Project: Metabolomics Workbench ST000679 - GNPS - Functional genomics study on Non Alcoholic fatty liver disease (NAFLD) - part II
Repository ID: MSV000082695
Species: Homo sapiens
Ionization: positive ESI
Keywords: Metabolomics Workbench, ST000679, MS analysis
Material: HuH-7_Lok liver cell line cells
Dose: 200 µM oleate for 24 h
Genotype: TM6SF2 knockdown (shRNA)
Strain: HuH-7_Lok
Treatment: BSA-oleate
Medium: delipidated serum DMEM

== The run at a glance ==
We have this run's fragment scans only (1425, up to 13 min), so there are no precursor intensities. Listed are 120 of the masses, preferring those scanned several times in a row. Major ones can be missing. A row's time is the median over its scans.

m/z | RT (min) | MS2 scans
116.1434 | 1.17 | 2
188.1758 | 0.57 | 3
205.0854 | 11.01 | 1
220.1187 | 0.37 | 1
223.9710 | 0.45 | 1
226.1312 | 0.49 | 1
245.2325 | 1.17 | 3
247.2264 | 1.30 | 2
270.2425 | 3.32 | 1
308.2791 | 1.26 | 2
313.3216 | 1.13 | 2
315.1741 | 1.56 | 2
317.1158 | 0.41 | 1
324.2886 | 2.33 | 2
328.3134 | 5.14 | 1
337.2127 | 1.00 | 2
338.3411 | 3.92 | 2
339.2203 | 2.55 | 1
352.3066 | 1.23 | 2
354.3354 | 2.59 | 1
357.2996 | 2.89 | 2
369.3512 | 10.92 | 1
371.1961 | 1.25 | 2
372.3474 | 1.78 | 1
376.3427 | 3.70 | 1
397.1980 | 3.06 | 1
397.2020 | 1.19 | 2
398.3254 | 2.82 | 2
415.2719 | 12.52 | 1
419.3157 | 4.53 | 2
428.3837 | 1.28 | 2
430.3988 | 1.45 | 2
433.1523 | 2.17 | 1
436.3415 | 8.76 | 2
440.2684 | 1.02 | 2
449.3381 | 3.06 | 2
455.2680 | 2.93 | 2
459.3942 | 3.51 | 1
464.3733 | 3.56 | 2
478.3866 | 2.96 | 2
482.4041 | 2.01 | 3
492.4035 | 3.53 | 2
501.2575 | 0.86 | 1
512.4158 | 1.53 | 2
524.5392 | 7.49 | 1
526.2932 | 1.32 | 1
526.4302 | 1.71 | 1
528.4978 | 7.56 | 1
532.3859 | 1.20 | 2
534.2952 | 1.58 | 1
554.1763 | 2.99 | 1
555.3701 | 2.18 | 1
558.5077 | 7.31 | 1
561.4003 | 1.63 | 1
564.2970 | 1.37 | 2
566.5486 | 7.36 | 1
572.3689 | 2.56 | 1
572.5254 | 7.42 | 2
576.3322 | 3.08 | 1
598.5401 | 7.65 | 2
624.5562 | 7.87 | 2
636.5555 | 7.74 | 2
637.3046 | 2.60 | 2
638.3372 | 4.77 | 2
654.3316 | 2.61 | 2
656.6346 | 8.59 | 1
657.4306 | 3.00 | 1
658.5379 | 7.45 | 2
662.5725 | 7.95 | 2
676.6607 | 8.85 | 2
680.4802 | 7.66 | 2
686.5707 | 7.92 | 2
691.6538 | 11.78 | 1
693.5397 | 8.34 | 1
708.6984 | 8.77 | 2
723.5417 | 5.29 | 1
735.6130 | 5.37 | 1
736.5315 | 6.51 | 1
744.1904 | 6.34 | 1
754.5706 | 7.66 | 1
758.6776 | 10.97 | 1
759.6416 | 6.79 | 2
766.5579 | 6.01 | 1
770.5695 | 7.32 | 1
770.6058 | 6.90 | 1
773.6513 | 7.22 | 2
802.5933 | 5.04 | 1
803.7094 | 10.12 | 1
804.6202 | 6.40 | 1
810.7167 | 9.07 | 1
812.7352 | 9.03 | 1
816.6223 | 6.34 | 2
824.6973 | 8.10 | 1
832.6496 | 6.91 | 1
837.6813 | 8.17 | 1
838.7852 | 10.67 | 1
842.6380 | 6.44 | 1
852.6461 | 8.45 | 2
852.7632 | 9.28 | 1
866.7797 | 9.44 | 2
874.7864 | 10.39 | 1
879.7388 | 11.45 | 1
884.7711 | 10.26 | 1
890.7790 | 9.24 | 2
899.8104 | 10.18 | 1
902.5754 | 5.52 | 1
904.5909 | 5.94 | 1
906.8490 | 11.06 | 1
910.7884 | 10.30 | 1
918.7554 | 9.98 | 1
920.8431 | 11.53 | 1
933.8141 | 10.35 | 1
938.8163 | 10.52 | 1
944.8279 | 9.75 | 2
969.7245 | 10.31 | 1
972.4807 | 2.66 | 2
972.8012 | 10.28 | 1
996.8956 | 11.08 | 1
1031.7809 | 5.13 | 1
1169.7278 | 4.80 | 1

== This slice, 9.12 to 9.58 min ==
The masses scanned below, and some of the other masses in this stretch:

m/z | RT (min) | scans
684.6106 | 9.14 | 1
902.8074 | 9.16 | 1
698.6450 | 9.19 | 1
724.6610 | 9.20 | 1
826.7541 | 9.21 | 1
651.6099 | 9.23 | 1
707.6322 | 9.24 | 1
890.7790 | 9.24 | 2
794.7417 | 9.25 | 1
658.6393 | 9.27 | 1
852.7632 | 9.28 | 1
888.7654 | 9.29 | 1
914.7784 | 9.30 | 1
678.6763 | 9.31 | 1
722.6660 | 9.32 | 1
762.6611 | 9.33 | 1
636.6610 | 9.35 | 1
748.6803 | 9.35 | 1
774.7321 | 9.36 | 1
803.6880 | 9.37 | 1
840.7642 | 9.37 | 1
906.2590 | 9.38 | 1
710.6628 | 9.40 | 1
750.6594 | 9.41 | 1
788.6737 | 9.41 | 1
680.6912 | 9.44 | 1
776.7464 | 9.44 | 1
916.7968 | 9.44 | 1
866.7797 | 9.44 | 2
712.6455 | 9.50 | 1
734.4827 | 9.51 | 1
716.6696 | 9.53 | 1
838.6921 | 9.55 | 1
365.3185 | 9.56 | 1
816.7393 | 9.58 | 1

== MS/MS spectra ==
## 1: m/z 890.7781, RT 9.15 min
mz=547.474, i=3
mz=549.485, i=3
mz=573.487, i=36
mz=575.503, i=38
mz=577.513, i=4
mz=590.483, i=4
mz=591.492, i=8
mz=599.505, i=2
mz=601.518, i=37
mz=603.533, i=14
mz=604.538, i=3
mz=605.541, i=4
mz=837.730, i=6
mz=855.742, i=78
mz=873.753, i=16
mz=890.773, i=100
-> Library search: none. Formula: undetermined. Mass differences fit NH3 to 873.753, H2O + NH3 to 855.742.

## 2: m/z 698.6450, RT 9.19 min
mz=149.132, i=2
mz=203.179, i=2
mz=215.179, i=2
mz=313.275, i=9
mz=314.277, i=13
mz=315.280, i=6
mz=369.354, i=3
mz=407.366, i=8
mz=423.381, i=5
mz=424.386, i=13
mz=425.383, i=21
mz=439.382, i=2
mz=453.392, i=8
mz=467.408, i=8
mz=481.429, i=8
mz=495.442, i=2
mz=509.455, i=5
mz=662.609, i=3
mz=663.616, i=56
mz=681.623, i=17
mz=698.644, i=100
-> Ion formula probably C46H84NO3+. A better scan would help confirm this.

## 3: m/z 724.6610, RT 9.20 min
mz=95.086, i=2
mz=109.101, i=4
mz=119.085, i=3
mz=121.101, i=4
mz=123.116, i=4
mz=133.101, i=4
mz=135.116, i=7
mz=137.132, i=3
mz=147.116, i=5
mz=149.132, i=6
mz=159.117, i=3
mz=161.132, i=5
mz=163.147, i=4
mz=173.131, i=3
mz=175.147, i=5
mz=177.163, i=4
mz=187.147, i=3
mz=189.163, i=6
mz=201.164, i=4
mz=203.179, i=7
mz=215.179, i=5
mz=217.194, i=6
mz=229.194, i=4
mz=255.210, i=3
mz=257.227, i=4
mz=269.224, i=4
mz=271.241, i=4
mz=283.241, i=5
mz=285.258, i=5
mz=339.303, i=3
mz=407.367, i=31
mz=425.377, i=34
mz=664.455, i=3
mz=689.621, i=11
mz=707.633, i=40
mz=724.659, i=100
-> C48H86NO3+; most likely C48H82O3 as [M+NH4]+. No structure assigned.
Peak formulas, by exact mass: 95.086 C7H11+; 109.101 C8H13+; 119.085 C9H11+; 121.101 C9H13+; 123.116 C9H15+; 133.101 C10H13+; 135.116 C10H15+; 137.132 C10H17+; 147.116 C11H15+; 149.132 C11H17+; 159.117 C12H15+; 161.132 C12H17+; 163.147 C12H19+; 175.147 C13H19+; 177.163 C13H21+; 187.147 C14H19+; 189.163 C14H21+; 201.164 C15H21+; 203.179 C15H23+; 215.179 C16H23+; 217.194 C16H25+; 229.194 C17H25+; 255.210 C19H27+; 257.227 C19H29+; 271.241 C20H31+; 283.241 C21H31+; 285.258 C21H33+; 339.303 C25H39+; 407.367 C30H47+; 425.377 C30H49O+; 689.621 C48H81O2+ (loss of H2O + NH3); 707.633 C48H83O3+ (loss of NH3); 724.659 C48H86NO3+ (precursor)

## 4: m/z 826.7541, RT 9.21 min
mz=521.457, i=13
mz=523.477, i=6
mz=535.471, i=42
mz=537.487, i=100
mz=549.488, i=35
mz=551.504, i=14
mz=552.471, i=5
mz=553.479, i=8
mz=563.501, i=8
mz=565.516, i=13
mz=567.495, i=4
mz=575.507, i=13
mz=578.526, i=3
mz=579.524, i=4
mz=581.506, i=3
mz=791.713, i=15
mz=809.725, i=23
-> Ion formula probably C50H100NO7+. A better scan would help confirm this.
Peak formulas, by exact mass: 537.487 C34H65O4+; 551.504 C35H67O4+; 553.479 C34H65O5+; 565.516 C36H69O4+; 791.713 C50H95O6+ (loss of H2O + NH3); 809.725 C50H97O7+ (loss of NH3)

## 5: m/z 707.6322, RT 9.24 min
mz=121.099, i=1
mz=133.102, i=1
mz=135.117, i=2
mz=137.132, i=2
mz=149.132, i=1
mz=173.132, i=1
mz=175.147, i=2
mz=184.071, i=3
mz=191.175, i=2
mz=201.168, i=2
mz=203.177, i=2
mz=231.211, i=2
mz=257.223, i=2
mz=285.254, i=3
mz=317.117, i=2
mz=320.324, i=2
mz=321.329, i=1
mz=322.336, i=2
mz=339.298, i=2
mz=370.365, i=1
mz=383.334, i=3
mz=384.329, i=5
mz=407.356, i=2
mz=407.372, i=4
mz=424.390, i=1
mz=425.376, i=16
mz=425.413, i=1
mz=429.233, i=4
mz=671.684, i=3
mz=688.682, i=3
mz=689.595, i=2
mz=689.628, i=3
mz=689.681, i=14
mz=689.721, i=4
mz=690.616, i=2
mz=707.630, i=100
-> Comes out with scan 3, and together they fit one molecule, C48H82O3, as [M+NH4]+ there and [M+H]+ here. That would make the ion C48H83O3+.

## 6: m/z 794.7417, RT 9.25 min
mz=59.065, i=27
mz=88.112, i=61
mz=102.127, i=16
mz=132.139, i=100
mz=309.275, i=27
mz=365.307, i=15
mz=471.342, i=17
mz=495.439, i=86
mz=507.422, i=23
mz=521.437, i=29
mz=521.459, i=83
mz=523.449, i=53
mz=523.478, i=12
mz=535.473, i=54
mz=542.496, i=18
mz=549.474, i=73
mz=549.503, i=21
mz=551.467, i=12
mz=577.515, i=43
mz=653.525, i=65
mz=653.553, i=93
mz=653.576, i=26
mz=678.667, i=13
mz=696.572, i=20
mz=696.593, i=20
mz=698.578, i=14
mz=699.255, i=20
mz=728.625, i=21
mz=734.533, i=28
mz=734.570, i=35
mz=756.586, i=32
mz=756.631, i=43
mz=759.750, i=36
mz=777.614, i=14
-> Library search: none. Formula: undetermined. By mass alone: 132.139 C7H18NO+, 102.127 C6H16N+, 88.112 C5H14N+.

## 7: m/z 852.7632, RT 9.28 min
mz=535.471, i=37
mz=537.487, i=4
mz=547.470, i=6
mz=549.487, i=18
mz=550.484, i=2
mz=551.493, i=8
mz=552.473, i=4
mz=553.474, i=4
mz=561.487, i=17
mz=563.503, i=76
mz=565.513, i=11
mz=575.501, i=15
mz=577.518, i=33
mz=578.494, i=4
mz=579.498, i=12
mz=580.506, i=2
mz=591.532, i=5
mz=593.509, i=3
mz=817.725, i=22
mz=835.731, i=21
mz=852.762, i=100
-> Ion formula probably C52H102NO7+.
Peak formulas, by exact mass: 535.471 C34H63O4+; 537.487 C34H65O4+; 549.487 C35H65O4+; 563.503 C36H67O4+; 577.518 C37H69O4+; 579.498 C36H67O5+; 591.532 C38H71O4+; 817.725 C52H97O6+ (loss of H2O + NH3); 852.762 C52H102NO7+ (precursor)

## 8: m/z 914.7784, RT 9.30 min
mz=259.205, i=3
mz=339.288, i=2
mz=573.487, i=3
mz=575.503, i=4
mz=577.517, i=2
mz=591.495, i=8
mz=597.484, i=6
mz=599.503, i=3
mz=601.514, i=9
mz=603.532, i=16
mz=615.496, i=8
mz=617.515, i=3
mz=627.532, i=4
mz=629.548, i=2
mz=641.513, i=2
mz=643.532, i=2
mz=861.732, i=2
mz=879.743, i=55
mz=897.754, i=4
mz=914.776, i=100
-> Ion formula probably C57H104NO7+.
Peak formulas, by exact mass: 259.205 C18H27O+; 573.487 C37H65O4+; 575.503 C37H67O4+; 577.517 C37H69O4+; 591.495 C37H67O5+; 599.503 C39H67O4+; 603.532 C39H71O4+; 615.496 C39H67O5+; 617.515 C39H69O5+; 627.532 C41H71O4+; 879.743 C57H99O6+ (loss of H2O + NH3); 897.754 C57H101O7+ (loss of NH3); 914.776 C57H104NO7+ (precursor)

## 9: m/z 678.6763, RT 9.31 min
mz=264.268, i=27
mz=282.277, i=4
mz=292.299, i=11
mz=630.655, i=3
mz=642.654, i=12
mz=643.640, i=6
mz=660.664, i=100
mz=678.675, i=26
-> A weak lead: Cer 44:1;O2, C44H87NO3, [M+H]+.
Peak formulas, by exact mass: 264.268 C18H34N+; 292.299 C20H38N+; 642.654 C44H84NO+ (loss of 2 H2O); 643.640 C44H83O2+ (loss of H2O + NH3); 660.664 C44H86NO2+ (loss of H2O); 678.675 C44H88NO3+ (precursor)

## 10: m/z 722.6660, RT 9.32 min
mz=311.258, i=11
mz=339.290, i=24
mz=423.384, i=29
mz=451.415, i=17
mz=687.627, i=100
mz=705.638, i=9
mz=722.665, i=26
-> DG 42:2, C45H84O5, [M+NH4]+; diacylglycerol by its class-specific fragments.
Peak formulas, by exact mass: 311.258 C19H35O3+; 339.290 C21H39O3+; 423.384 C27H51O3+; 451.415 C29H55O3+; 687.627 C45H83O4+ (loss of H2O + NH3); 705.638 C45H85O5+ (loss of NH3); 722.665 C45H88NO5+ (precursor)

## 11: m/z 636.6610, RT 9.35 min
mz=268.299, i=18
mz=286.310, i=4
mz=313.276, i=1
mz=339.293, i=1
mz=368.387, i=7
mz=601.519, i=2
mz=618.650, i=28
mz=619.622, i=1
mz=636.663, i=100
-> Composition C42H86NO2+; not identified further.
Peak formulas, by exact mass: 268.299 C18H38N+; 286.310 C18H40NO+; 368.387 C24H50NO+; 636.663 C42H86NO2+ (precursor)

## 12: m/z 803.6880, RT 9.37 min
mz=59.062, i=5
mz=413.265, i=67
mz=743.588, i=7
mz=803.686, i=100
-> Composition C49H91N2O6+; not identified further. Another ion of the same compound would help confirm this.
Peak formulas, by exact mass: 413.265 C21H37N2O6+; 803.686 C49H91N2O6+ (precursor)

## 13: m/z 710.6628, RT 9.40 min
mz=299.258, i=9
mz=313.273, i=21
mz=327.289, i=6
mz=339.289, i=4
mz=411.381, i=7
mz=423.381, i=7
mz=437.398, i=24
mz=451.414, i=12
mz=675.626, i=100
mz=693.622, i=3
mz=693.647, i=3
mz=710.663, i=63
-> Lipid: DG 41:1 (C44H84O5, [M+NH4]+).
Peak formulas, by exact mass: 299.258 C18H35O3+; 313.273 C19H37O3+; 327.289 C20H39O3+; 411.381 C26H51O3+; 423.381 C27H51O3+; 437.398 C28H53O3+; 451.414 C29H55O3+; 675.626 C44H83O4+ (loss of H2O + NH3); 710.663 C44H88NO5+ (precursor)

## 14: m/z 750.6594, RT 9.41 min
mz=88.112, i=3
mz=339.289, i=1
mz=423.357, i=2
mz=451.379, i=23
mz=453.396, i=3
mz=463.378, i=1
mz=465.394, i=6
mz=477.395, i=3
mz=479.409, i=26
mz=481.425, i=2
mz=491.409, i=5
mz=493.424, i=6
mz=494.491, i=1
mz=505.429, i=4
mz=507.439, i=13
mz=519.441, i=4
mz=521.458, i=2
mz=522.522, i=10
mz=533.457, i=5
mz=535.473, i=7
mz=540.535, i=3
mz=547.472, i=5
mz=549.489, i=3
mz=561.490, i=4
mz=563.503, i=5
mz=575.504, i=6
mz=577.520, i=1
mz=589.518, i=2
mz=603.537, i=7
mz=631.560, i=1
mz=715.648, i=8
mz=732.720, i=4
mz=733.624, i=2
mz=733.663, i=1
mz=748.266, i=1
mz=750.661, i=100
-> Composition C46H88NO6+; not identified further. Class: Glycerolipids.
Peak formulas, by exact mass: 451.379 C28H51O4+; 453.396 C28H53O4+; 465.394 C29H53O4+; 477.395 C30H53O4+; 479.409 C30H55O4+; 481.425 C30H57O4+; 491.409 C31H55O4+; 493.424 C31H57O4+; 494.491 C32H64NO2+; 507.439 C32H59O4+; 519.441 C33H59O4+; 521.458 C33H61O4+; 522.522 C34H68NO2+; 533.457 C34H61O4+; 535.473 C34H63O4+; 540.535 C34H70NO3+; 547.472 C35H63O4+; 549.489 C35H65O4+; 561.490 C36H65O4+; 563.503 C36H67O4+; 575.504 C37H67O4+; 577.520 C37H69O4+; 589.518 C38H69O4+; 603.537 C39H71O4+; 715.648 C46H85NO4+•; 750.661 C46H88NO6+ (precursor)

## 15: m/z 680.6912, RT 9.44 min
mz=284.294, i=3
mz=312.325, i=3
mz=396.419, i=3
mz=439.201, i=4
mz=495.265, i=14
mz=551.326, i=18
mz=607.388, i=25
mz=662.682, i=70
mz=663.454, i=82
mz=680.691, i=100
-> Composition C44H90NO3+; not identified further.

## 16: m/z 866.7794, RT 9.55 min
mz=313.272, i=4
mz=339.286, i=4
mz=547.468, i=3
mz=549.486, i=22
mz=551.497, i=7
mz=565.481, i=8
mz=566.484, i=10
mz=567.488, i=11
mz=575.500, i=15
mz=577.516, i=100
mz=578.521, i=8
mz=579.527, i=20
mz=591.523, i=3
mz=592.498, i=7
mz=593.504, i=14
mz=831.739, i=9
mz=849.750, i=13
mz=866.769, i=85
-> C53H104NO7+; most likely C53H100O7 as [M+NH4]+. No structure assigned. Class: Glycerolipids.
Peak formulas, by exact mass: 313.272 C19H37O3+; 549.486 C35H65O4+; 565.481 C35H65O5+; 577.516 C37H69O4+; 593.504 C36H67NO5+•; 831.739 C53H99O6+ (loss of H2O + NH3); 849.750 C53H101O7+ (loss of NH3)

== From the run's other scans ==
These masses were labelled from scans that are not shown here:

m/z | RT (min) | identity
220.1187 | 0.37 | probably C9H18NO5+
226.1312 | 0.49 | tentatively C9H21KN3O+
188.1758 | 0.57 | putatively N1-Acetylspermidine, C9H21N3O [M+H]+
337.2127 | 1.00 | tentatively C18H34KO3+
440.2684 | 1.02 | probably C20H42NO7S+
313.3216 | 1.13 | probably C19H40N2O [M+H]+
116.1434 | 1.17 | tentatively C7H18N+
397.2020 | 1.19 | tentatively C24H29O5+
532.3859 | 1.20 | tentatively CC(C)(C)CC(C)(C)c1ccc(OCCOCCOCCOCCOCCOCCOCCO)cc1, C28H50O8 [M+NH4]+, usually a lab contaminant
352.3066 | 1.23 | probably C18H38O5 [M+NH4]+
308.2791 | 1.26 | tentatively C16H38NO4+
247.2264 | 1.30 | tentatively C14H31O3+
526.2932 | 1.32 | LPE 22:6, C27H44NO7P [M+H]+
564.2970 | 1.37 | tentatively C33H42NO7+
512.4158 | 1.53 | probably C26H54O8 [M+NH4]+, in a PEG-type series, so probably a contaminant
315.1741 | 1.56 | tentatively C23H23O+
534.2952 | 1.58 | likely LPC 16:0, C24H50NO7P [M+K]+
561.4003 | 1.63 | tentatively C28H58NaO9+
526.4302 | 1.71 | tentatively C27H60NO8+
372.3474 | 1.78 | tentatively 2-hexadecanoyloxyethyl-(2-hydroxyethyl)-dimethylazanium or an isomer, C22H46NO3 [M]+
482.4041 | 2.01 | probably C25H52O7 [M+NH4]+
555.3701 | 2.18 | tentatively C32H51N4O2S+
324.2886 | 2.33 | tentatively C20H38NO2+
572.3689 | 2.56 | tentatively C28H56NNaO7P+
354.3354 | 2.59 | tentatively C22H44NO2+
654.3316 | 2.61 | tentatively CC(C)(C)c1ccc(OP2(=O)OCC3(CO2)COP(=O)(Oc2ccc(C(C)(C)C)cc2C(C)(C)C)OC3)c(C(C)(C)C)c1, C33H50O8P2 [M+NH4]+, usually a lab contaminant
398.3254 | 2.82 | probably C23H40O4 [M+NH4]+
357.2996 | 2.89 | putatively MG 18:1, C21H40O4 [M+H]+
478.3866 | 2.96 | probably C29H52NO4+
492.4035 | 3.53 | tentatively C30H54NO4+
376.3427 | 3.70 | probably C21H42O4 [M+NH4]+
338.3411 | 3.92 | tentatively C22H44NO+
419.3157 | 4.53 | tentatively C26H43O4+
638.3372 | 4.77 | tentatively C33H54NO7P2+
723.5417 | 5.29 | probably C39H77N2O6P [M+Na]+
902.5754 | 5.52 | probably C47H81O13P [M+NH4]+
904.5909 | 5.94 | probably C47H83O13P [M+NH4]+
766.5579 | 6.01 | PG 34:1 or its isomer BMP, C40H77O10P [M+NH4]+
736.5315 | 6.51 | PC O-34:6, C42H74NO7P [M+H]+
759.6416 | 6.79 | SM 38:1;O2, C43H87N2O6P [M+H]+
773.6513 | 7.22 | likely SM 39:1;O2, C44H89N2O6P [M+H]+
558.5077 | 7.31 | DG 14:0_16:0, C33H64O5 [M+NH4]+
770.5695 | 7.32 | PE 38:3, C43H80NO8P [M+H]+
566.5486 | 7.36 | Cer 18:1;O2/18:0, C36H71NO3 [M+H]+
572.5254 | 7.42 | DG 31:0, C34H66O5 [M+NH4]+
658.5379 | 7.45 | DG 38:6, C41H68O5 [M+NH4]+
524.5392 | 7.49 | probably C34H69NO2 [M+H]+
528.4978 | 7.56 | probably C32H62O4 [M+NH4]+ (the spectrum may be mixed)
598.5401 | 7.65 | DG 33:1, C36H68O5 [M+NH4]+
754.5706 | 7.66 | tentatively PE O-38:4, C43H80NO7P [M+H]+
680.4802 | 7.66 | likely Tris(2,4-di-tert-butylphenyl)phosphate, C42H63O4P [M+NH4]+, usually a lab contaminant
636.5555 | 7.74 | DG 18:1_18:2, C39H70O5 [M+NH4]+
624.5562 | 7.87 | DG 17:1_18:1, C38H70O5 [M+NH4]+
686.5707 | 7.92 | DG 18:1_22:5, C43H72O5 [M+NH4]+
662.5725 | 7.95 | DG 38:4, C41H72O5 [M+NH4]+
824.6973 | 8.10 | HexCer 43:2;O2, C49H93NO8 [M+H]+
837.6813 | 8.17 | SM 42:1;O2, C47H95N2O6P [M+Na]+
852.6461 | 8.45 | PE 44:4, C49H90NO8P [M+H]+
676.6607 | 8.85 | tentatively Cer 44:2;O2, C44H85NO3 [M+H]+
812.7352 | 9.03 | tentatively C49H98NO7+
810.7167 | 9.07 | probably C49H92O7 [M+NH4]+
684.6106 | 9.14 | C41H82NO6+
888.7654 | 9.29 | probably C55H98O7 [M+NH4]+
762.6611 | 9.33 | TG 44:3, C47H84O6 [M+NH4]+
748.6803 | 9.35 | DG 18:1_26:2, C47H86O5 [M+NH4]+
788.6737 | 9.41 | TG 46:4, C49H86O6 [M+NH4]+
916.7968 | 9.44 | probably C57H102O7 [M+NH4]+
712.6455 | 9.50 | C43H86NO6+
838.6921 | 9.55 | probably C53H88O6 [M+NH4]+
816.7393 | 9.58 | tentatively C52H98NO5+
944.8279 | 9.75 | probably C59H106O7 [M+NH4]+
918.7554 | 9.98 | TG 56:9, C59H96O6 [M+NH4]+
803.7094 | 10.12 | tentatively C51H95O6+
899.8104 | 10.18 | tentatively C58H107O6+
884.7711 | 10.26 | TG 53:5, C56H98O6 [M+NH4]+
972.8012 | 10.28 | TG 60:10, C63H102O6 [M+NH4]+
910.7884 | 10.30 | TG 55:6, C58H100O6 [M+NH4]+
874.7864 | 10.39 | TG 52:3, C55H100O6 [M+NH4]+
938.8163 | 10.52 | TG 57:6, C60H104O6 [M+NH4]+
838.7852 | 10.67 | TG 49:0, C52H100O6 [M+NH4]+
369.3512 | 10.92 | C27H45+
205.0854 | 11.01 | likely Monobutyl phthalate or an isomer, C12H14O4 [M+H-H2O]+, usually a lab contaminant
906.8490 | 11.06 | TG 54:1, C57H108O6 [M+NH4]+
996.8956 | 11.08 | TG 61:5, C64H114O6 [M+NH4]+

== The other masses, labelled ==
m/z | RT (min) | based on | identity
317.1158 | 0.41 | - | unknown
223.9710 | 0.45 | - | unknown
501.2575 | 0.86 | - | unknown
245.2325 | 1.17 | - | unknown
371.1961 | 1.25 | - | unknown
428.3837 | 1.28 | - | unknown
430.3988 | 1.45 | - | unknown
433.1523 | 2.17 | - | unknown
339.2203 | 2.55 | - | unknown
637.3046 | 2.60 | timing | probably [M+H]+ of the molecule that gives 654.3316 (C33H50O8P2), usually a lab contaminant
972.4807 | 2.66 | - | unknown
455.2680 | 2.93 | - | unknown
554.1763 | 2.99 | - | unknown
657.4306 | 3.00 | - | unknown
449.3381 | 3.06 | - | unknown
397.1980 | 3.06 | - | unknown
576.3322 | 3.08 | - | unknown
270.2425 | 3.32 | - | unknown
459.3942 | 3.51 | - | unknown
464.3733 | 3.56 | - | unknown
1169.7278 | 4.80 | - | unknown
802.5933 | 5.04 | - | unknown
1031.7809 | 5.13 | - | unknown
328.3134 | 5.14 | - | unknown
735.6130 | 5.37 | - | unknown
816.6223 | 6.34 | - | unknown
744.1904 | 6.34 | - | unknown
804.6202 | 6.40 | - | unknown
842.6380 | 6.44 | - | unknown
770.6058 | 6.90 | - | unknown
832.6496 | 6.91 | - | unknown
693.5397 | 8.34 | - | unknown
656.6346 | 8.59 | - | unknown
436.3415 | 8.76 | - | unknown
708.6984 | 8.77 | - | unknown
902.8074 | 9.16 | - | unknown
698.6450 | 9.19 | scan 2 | tentatively C46H84NO3+
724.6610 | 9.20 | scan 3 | probably C48H82O3 [M+NH4]+
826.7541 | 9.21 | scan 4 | tentatively C50H100NO7+
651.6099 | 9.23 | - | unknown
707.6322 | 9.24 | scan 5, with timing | probably [M+H]+ of the molecule that gives 724.6610 (C48H82O3)
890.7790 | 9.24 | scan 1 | unknown
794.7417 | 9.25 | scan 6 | unknown
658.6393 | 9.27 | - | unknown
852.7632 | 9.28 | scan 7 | tentatively C52H102NO7+
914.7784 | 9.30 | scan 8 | tentatively C57H104NO7+
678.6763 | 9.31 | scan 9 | tentatively Cer 44:1;O2, C44H87NO3 [M+H]+
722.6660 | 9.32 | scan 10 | DG 42:2, C45H84O5 [M+NH4]+
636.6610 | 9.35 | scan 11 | C42H86NO2+
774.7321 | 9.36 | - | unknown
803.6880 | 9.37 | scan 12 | probably C49H91N2O6+
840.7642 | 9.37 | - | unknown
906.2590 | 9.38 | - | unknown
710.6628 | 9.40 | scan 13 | DG 41:1, C44H84O5 [M+NH4]+
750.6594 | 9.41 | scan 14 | C46H88NO6+
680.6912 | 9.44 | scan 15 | probably C44H90NO3+
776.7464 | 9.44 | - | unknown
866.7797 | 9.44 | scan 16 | probably C53H100O7 [M+NH4]+
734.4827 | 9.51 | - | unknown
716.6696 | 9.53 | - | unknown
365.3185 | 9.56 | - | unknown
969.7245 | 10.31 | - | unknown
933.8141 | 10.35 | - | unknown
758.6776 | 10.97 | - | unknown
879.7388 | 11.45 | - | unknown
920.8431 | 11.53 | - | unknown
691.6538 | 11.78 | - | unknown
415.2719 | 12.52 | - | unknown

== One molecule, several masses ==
- At 2.61 min, 2 masses probably come from one molecule, tentatively CC(C)(C)c1ccc(OP2(=O)OCC3(CO2)COP(=O)(Oc2ccc(C(C)(C)C)cc2C(C)(C)C)OC3)c(C(C)(C)C)c1 (C33H50O8P2), usually a lab contaminant: 654.3316 [M+NH4]+ and 637.3046 [M+H]+.
- At 9.20 min, 2 masses probably come from one molecule, C48H82O3: 724.6610 [M+NH4]+ and 707.6322 [M+H]+.